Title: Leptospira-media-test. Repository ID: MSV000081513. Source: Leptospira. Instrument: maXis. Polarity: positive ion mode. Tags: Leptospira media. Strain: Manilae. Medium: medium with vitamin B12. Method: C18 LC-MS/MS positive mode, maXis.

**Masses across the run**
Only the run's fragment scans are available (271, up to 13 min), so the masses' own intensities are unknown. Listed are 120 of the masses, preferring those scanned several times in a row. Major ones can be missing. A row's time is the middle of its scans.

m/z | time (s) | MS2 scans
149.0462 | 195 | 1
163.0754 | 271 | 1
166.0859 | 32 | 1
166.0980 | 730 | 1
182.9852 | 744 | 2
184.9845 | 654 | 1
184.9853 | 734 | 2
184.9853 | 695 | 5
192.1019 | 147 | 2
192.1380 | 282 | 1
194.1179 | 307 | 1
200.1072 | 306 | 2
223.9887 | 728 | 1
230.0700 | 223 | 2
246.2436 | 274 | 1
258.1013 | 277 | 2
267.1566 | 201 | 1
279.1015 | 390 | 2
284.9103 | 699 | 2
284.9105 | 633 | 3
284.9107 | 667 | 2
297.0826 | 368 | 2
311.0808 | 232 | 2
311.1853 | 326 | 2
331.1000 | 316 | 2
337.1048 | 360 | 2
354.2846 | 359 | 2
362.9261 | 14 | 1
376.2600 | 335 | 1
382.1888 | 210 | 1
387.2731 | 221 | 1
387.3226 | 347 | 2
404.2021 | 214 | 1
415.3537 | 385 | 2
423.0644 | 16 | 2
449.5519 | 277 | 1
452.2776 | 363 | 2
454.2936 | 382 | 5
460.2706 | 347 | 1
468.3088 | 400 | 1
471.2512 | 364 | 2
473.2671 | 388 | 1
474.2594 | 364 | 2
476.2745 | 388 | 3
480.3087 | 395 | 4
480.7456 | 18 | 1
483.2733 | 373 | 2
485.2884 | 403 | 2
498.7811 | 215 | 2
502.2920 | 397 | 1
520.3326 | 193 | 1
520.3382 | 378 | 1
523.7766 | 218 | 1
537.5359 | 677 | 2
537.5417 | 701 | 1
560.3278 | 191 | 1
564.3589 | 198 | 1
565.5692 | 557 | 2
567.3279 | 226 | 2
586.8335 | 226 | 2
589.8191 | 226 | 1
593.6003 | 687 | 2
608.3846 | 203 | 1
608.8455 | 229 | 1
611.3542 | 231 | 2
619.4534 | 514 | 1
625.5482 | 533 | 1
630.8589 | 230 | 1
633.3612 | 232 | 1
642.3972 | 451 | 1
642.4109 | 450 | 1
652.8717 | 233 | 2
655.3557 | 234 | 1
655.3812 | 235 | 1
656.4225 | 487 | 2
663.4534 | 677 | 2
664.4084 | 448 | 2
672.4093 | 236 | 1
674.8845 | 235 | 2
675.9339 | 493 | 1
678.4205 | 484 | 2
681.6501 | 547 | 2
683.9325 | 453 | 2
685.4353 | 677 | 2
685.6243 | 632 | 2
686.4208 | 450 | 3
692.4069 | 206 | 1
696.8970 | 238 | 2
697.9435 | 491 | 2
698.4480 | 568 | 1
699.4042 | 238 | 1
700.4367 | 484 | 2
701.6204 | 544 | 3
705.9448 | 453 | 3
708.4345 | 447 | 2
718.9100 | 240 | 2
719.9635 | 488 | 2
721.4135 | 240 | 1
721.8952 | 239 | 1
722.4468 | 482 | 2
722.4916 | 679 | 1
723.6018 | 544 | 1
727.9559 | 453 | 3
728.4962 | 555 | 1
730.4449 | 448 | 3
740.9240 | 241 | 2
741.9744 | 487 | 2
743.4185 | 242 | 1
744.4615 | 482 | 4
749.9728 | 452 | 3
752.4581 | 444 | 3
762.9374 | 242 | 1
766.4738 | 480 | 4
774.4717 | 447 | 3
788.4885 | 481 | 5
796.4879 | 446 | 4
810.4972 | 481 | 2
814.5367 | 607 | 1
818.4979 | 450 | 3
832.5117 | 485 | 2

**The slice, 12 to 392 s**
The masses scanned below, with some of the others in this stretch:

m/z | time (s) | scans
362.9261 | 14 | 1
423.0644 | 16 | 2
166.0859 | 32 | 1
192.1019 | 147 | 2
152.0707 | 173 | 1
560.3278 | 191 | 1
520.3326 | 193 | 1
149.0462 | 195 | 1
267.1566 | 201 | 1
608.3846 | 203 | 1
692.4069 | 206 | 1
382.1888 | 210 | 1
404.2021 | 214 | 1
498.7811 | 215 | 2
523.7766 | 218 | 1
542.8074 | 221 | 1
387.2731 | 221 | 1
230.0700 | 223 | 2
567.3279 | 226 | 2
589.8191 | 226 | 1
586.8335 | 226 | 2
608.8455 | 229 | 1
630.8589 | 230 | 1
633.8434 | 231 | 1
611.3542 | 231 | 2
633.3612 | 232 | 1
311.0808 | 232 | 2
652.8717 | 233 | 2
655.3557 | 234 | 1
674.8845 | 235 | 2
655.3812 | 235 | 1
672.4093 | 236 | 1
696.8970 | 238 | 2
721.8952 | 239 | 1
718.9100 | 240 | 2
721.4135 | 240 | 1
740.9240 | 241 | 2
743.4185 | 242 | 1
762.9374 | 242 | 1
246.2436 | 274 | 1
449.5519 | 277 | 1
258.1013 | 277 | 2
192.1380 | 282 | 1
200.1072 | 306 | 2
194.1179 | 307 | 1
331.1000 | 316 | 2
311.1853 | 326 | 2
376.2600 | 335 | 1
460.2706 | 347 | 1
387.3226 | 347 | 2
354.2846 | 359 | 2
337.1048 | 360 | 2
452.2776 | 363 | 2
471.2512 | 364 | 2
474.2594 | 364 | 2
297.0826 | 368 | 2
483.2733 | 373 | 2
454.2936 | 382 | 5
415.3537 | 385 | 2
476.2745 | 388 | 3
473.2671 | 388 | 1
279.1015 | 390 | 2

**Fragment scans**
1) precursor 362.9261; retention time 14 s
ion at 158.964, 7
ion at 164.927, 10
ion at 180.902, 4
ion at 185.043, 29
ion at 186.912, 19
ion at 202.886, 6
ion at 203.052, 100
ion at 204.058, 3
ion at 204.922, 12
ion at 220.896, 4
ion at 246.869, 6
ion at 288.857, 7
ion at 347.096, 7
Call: Reads as salt cluster ion.

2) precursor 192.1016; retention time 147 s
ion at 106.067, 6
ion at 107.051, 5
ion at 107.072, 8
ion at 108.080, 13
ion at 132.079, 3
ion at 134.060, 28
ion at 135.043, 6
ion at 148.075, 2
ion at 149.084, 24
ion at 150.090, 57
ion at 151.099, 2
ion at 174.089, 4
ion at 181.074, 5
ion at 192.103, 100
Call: Tentative composition C11H14NO2+. The call may need more than this one scan.
Peaks:
192.103 C11H14NO2+ (precursor)
149.084 C9H11NO+•
135.043 C8H7O2+ (loss of C3H7N)
134.060 C8H8NO+ (loss of C3H6O)
108.080 C7H10N+ (loss of C4H4O2)

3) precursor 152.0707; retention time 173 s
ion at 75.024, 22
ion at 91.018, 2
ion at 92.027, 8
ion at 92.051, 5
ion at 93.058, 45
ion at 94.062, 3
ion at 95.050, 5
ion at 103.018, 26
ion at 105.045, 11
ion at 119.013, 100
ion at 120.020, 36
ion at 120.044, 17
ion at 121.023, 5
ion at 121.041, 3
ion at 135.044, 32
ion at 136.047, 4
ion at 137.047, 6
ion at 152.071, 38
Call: Ion C8H10NO2+, likely [M+H]+ of C8H9NO2; structure open.

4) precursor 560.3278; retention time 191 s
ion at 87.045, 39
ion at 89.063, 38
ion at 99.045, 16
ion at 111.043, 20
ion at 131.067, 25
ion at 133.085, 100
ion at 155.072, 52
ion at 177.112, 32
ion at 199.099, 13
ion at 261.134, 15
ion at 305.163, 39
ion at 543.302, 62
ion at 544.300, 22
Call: Ion formula C24H50NO13+; adduct and structure open.
Peaks:
544.300 C23H46NO13+ (loss of CH4)
543.302 C24H47O13+ (loss of NH3)
305.163 C17H23NO4+•
261.134 C12H21O6+
199.099 C13H13NO+•
177.112 C8H17O4+
99.045 C5H7O2+
87.045 C4H7O2+

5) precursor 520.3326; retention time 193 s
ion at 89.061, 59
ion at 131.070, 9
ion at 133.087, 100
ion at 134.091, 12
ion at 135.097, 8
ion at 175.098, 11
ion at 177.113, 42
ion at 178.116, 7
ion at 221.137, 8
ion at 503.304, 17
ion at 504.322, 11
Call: Likely undecaethylene glycol, OCCOCCOCCOCCOCCOCCOCCOCCOCCOCCOCCO (C22H46O12, [M+NH4]+). Class: Organooxygen compounds. This scan alone may not settle the call.
Peaks:
177.113 C8H17O4+ from *CCOCCOCCOCCO
133.087 C6H13O3+ from *CCOCCOCCO
131.070 C6H11O3+
Structure candidates for C22H46O12 [M+NH4]+, most likely first:
undecaethylene glycol, OCCOCCOCCOCCOCCOCCOCCOCCOCCOCCOCCO: 72%
CCOC(O)COCCOCCOCCOCCOCCOCCOCCOCCOCCO: 4%
something else: 24%

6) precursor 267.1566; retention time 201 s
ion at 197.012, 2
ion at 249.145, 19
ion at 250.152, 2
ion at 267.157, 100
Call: Ion formula C13H24NaO4+; adduct and structure open. This scan alone may not settle the call.
Peaks:
267.157 C13H24NaO4+ (precursor)
249.145 C13H22NaO3+ (loss of H2O)

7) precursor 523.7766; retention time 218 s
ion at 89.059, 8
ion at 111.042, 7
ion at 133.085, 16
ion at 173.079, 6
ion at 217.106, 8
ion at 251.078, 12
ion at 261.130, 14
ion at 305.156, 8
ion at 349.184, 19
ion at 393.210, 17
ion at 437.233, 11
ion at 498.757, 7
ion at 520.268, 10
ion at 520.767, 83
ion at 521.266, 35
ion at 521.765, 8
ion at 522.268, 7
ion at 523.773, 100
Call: Small ions: 89.059 C4H9O2+.

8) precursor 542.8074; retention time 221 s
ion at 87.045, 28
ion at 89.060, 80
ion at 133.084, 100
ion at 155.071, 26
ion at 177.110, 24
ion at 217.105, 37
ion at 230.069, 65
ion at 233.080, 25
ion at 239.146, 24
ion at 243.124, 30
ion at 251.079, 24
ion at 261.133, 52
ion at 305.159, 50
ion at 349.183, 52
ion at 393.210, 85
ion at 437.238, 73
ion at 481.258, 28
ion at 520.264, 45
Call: Small ions: 155.071 C8H11O3+, 89.060 C4H9O2+, 87.045 C4H7O2+. Possible markers: 89.060 (polyethylene glycol unit).

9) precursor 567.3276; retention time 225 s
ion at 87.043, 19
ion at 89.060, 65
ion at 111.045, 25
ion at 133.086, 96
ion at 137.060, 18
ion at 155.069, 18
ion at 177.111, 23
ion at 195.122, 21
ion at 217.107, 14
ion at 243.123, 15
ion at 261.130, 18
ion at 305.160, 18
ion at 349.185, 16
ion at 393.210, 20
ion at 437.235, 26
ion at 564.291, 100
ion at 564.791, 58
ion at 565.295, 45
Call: Small ions: 111.045 C6H7O2+, 89.060 C4H9O2+, 87.043 C4H7O2+. Possible markers: 89.060 (polyethylene glycol unit).

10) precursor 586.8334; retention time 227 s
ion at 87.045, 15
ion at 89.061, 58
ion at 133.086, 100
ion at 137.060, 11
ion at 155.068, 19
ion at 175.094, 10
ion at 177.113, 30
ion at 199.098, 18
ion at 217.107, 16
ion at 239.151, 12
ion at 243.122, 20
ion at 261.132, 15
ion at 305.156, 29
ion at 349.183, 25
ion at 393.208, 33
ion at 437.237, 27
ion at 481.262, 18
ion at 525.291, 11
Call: Small ions: 89.061 C4H9O2+, 87.045 C4H7O2+. Possible markers: 89.061 (polyethylene glycol unit).

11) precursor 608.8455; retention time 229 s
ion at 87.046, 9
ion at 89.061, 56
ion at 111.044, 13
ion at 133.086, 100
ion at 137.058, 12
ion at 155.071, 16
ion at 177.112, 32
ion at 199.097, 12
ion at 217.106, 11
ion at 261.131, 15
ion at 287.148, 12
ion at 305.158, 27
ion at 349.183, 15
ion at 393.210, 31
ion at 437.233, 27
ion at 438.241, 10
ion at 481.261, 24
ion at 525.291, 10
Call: Small ions: 89.061 C4H9O2+. Possible markers: 89.061 (polyethylene glycol unit).

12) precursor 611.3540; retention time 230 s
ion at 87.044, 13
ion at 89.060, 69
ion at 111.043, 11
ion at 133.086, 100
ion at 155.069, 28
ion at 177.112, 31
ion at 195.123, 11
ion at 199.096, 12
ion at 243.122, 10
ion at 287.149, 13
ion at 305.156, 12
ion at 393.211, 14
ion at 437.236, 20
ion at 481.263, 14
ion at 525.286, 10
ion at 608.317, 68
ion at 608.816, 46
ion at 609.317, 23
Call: Small ions: 89.060 C4H9O2+, 87.044 C4H7O2+. Possible markers: 89.060 (polyethylene glycol unit).

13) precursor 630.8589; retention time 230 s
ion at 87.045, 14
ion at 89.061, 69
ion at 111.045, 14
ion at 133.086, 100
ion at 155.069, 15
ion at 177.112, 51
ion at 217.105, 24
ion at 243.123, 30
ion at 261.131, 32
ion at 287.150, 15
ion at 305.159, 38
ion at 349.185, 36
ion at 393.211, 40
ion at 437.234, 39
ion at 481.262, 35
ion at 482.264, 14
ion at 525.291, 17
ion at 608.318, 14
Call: Small ions: 89.061 C4H9O2+, 87.045 C4H7O2+. Possible markers: 89.061 (polyethylene glycol unit).

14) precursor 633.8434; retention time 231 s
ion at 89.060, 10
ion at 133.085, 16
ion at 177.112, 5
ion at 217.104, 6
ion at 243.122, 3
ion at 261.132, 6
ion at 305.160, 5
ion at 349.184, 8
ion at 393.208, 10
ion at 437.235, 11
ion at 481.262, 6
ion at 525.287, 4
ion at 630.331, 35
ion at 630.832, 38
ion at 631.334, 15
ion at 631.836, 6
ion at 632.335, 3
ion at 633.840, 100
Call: Small ions: 89.060 C4H9O2+. Possible markers: 89.060 (polyethylene glycol unit).

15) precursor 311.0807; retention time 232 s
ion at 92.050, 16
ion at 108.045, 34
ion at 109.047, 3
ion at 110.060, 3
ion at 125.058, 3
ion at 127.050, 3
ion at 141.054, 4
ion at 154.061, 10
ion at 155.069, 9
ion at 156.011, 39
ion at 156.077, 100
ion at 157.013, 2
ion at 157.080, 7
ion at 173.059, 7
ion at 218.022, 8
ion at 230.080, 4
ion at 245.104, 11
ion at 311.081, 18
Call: Likely Sulfadimethoxine, COc1cc(NS(=O)(=O)c2ccc(N)cc2)nc(OC)n1 (C12H14N4O4S, [M+H]+). Class: Benzene and substituted derivatives.
Peaks:
311.081 C12H15N4O4S+ (precursor)
245.104 C12H13N4O2+ (loss of H2O2S)
218.022 C6H8N3O4S+ from *S(=O)(=O)Nc1cc(OC)nc(OC)n1
156.077 C6H10N3O2+ from *Nc1cc(OC)nc(OC)n1
156.011 C6H6NO2S+ from *S(=O)(=O)c1ccc(N)cc1
154.061 C6H8N3O2+ from *Nc1cc(OC)nc(OC)n1
108.045 C6H6NO+
92.050 C6H6N+ from *c1ccc(N)cc1
Structure candidates for C12H14N4O4S [M+H]+, most likely first:
Sulfadimethoxine, COc1cc(NS(=O)(=O)c2ccc(N)cc2)nc(OC)n1: 79%
sulphamoprine, COc1cc(OC)nc(NS(=O)(=O)c2ccc(N)cc2)n1: 9%
Sulfadoxine, COc1ncnc(NS(=O)(=O)c2ccc(N)cc2)c1OC: 5%
something else: 7%

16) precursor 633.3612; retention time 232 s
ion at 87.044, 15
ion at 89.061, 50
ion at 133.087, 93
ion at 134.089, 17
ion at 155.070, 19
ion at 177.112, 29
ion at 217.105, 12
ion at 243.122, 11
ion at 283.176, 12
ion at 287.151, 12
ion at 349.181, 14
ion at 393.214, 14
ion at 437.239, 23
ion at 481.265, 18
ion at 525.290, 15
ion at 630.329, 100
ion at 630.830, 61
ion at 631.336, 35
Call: Small ions: 133.087 C6H13O3+, 89.061 C4H9O2+, 87.044 C4H7O2+. Possible markers: 133.087 (polyethylene glycol unit), 89.061 (polyethylene glycol unit).

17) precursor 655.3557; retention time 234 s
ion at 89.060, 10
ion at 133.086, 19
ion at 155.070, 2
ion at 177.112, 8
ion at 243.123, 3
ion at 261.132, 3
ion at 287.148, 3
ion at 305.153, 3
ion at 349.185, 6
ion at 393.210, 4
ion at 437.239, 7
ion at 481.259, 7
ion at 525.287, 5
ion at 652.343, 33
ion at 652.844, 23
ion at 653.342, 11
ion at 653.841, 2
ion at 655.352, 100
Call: Small ions: 89.060 C4H9O2+. Possible markers: 89.060 (polyethylene glycol unit).

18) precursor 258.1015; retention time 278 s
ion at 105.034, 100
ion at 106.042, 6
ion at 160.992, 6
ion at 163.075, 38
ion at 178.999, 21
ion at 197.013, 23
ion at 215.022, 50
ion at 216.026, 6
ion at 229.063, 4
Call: Probably not a sample metabolite as such: calcium adduct ion, CaC10H20NO4+.

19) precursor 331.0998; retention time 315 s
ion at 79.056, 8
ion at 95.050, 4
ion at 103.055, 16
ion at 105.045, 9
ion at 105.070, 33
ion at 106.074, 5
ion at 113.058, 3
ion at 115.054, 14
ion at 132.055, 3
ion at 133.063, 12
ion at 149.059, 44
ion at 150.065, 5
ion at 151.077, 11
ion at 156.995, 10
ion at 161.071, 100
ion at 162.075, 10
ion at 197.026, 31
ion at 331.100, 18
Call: Small ions: 115.054 C9H7+, 105.070 C8H9+, 103.055 C8H7+.

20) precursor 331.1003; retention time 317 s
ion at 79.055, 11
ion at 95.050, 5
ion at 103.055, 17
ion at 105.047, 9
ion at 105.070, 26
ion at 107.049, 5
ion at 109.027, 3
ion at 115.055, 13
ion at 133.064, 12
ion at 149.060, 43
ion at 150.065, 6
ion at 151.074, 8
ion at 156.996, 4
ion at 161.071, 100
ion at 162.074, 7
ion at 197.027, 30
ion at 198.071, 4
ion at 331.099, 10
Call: Likely 4,4'-Sulfonylbis[2-(prop-2-en-1-yl)phenol], C=CCc1cc(S(=O)(=O)c2ccc(O)c(CC=C)c2)ccc1O (C18H18O4S, [M+H]+). Class: Benzene and substituted derivatives.
Peaks:
331.099 C18H19O4S+ (precursor)
197.027 C9H9O3S+ from *S(=O)(=O)c1ccc(O)c(CC=C)c1
156.996 C6H5O3S+ (loss of C12H14O)
149.060 C9H9O2+ (loss of C9H10O2S)
115.055 C9H7+
107.049 C7H7O+
105.070 C8H9+
103.055 C8H7+
79.055 C6H7+
Structure candidates for C18H18O4S [M+H]+, most likely first:
4,4'-Sulfonylbis[2-(prop-2-en-1-yl)phenol], C=CCc1cc(S(=O)(=O)c2ccc(O)c(CC=C)c2)ccc1O: 78%
1-prop-2-enoxy-4-(4-prop-2-enoxyphenyl)sulfonylbenzene, C=CCOc1ccc(S(=O)(=O)c2ccc(OCC=C)cc2)cc1: 12%
something else: 10%

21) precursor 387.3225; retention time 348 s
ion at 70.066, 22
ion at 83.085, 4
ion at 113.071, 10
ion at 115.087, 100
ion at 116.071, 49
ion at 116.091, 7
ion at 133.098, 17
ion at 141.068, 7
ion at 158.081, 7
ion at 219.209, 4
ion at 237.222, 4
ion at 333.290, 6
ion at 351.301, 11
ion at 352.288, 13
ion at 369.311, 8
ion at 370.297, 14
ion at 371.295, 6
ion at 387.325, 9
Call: [M+H]+ of C21H42N2O4; a weak lead is 3-hydroxyhexadecanoyl ornithine, CCCCCCCCCCCCCC(O)CC(=O)NC(CCCN)C(=O)O or something close to it. Class: Carboxylic acids and derivatives.
Peaks:
387.325 C21H43N2O4+ (precursor)
370.297 C21H40NO4+ (loss of NH3)
369.311 C21H41N2O3+ (loss of H2O)
351.301 C21H39N2O2+ (loss of 2 H2O)
333.290 C21H37N2O+ (loss of 3 H2O)
158.081 C7H12NO3+
133.098 C5H13N2O2+
116.071 C5H10NO2+
115.087 C5H11N2O+
113.071 C5H9N2O+
83.085 C6H11+

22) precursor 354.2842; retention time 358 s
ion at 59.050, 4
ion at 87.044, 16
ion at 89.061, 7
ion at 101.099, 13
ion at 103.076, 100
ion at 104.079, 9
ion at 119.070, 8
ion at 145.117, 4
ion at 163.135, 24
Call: Tentative composition C17H40NO6+. This scan alone may not settle the call.
Peaks:
119.070 C5H11O3+
103.076 C5H11O2+
87.044 C4H7O2+
Structure candidates for C17H36O6 [M+NH4]+, most likely first:
CCCCOCCOCCOCOCCOCCOCCCC: 28%
something else: 72%

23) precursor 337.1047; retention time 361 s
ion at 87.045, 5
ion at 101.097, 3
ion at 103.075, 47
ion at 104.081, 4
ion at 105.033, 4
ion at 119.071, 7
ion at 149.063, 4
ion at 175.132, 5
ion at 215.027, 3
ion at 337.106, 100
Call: Tentatively Diethylene glycol dibenzoate, O=C(OCCOCCOC(=O)c1ccccc1)c1ccccc1 (C18H18O5, [M+Na]+).
Peaks:
337.106 C18H18NaO5+ (precursor)
119.071 C5H11O3+
105.033 C7H5O+
103.075 C5H11O2+
101.097 C6H13O+
87.045 C4H7O2+
Structure candidates for C18H18O5 [M+Na]+, most likely first:
Diethylene glycol dibenzoate, O=C(OCCOCCOC(=O)c1ccccc1)c1ccccc1: 64%
something else: 36%

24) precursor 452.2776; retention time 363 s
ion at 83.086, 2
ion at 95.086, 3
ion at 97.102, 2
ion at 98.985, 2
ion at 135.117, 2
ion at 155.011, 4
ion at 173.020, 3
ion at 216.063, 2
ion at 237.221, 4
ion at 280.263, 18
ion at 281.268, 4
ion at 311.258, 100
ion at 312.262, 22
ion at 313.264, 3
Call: Fragments are those of a lysophosphatidylethanolamine. Mass fits LPE 16:1, C21H42NO7P, as [M+H]+.
Peaks:
311.258 C19H35O3+ (loss of C2H8NO4P)
280.263 C18H34NO+ (loss of C3H9O6P)
155.011 C3H8O5P+

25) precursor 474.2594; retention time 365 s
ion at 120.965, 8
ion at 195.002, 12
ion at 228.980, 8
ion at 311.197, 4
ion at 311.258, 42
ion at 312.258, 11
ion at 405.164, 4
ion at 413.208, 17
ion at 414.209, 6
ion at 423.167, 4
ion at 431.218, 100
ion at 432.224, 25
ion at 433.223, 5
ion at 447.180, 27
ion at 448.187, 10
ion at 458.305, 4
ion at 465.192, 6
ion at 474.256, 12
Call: Appears at about the same time as scan 24, and the two masses fit one molecule, C21H42NO7P, as [M+H]+ there and [M+Na]+ here. A weak lead: LPE 16:1, C21H42NO7P, [M+Na]+.
Peaks:
474.256 C21H42NNaO7P+ (precursor)
431.218 C19H37NaO7P+ (loss of C2H5N)
413.208 C19H35NaO6P+ (loss of C2H7NO)

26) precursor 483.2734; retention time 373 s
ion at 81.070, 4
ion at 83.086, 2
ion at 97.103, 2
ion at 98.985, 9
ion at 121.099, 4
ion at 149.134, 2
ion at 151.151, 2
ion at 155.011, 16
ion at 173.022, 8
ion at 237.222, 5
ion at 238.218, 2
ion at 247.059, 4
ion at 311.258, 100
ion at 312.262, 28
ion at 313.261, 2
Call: A weak lead: LPG 16:1, C22H43O9P, [M+H]+.
Peaks:
311.258 C19H35O3+ (loss of C3H9O6P)
237.222 C16H29O+
173.022 C3H10O6P+
155.011 C3H8O5P+
98.985 H4O4P+

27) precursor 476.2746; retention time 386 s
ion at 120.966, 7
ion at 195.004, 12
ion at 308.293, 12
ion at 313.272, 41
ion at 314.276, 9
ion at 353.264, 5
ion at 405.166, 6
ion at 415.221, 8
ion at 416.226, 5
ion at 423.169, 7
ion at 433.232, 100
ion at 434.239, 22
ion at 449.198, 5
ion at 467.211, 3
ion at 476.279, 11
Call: Probably LPE 16:0, C21H44NO7P, as [M+Na]+. This scan alone may not settle the call.
Peaks:
476.279 C21H44NNaO7P+ (precursor)
433.232 C19H39NaO7P+ (loss of C2H5N)
415.221 C19H37NaO6P+ (loss of C2H7NO)
308.293 C18H39NNaO+ (loss of C3H5O6P)
195.004 C3H9NaO6P+

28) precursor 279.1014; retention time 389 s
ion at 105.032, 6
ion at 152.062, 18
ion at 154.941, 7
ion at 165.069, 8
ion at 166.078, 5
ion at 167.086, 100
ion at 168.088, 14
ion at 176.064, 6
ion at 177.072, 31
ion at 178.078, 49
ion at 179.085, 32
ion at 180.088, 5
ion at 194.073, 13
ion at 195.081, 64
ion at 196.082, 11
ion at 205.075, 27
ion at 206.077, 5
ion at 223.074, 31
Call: Tentative formulas, best first: C10H19N2O5S+, score 0.24.

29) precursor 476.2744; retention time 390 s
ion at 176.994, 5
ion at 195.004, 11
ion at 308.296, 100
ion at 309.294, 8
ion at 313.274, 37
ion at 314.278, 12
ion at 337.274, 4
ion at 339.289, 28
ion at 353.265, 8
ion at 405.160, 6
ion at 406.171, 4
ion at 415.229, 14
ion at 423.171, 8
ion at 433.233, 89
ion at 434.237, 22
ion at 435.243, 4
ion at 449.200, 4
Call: Probably LPE 16:0, C21H44NO7P, as [M+Na]+. This scan alone may not settle the call.
Peaks:
433.233 C19H39NaO7P+ (loss of C2H5N)
339.289 C19H40NaO3+ (loss of C2H4NO4P)
337.274 C19H38NaO3+ (loss of C2H6NO4P)
313.274 C19H37O3+ (loss of C2H7NNaO4P)
308.296 C20H38NO+
195.004 C3H9NaO6P+

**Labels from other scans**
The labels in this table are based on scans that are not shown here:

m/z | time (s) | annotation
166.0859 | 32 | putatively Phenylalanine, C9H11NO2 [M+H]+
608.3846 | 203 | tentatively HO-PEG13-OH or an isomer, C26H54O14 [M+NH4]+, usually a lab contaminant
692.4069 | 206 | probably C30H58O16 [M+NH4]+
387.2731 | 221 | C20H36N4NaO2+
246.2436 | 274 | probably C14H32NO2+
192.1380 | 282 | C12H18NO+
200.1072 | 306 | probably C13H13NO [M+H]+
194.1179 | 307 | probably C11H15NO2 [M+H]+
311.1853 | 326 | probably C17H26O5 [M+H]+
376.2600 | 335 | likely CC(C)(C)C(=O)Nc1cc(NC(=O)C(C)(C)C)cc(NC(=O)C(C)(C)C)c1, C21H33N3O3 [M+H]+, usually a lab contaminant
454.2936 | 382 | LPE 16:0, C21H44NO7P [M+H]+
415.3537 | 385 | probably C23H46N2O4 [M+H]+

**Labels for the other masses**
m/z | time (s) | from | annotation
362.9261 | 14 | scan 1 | probably a salt cluster ion
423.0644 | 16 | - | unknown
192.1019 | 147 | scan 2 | tentatively C11H14NO2+
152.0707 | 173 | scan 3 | probably C8H9NO2 [M+H]+
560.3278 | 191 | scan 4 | C24H50NO13+
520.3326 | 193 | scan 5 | likely undecaethylene glycol, C22H46O12 [M+NH4]+, usually a lab contaminant
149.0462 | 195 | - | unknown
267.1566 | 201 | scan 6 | probably C13H24NaO4+
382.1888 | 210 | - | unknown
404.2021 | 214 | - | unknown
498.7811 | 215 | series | likely an ethoxylated polymer, one of a series 44.026 Da apart in neutral mass
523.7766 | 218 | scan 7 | unknown
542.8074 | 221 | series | likely an ethoxylated polymer, one of a series 44.026 Da apart in neutral mass
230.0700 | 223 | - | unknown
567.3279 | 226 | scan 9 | unknown
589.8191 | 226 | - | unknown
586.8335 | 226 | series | likely an ethoxylated polymer, one of a series 44.026 Da apart in neutral mass
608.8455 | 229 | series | likely an ethoxylated polymer, one of a series 44.026 Da apart in neutral mass
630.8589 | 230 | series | likely an ethoxylated polymer, one of a series 44.026 Da apart in neutral mass
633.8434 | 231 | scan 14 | unknown
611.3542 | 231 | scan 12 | unknown
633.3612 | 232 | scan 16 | unknown
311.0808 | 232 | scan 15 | likely Sulfadimethoxine, C12H14N4O4S [M+H]+, often an added standard
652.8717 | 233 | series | likely an ethoxylated polymer, one of a series 44.026 Da apart in neutral mass
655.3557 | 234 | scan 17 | unknown
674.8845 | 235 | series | likely an ethoxylated polymer, one of a series 44.026 Da apart in neutral mass
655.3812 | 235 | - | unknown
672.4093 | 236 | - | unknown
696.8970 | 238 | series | likely an ethoxylated polymer, one of a series 44.026 Da apart in neutral mass
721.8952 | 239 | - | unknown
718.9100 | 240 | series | likely an ethoxylated polymer, one of a series 44.026 Da apart in neutral mass
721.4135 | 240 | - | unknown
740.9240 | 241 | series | likely an ethoxylated polymer, one of a series 44.026 Da apart in neutral mass
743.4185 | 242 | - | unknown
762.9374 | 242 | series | likely an ethoxylated polymer, one of a series 44.026 Da apart in neutral mass
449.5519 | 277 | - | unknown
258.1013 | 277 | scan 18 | probably a calcium adduct ion
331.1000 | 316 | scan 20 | likely 4,4'-Sulfonylbis[2-(prop-2-en-1-yl)phenol], C18H18O4S [M+H]+, usually a lab contaminant
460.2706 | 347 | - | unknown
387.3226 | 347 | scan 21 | tentatively 3-hydroxyhexadecanoyl ornithine or an isomer, C21H42N2O4 [M+H]+
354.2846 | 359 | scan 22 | tentatively C17H40NO6+
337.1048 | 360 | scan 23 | tentatively Diethylene glycol dibenzoate, C18H18O5 [M+Na]+, usually a lab contaminant
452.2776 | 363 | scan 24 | LPE 16:1, C21H42NO7P [M+H]+
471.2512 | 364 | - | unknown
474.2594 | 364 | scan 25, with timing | probably [M+Na]+ of the molecule that gives 452.2776 (LPE 16:1)
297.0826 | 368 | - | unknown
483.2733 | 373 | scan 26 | tentatively LPG 16:1, C22H43O9P [M+H]+
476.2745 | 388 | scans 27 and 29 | likely LPE 16:0, C21H44NO7P [M+Na]+
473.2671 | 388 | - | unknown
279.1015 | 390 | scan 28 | unknown

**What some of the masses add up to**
- At 363 s, 2 masses probably come from one molecule, LPE 16:1 (C21H42NO7P): 452.2776 [M+H]+ and 474.2594 [M+Na]+.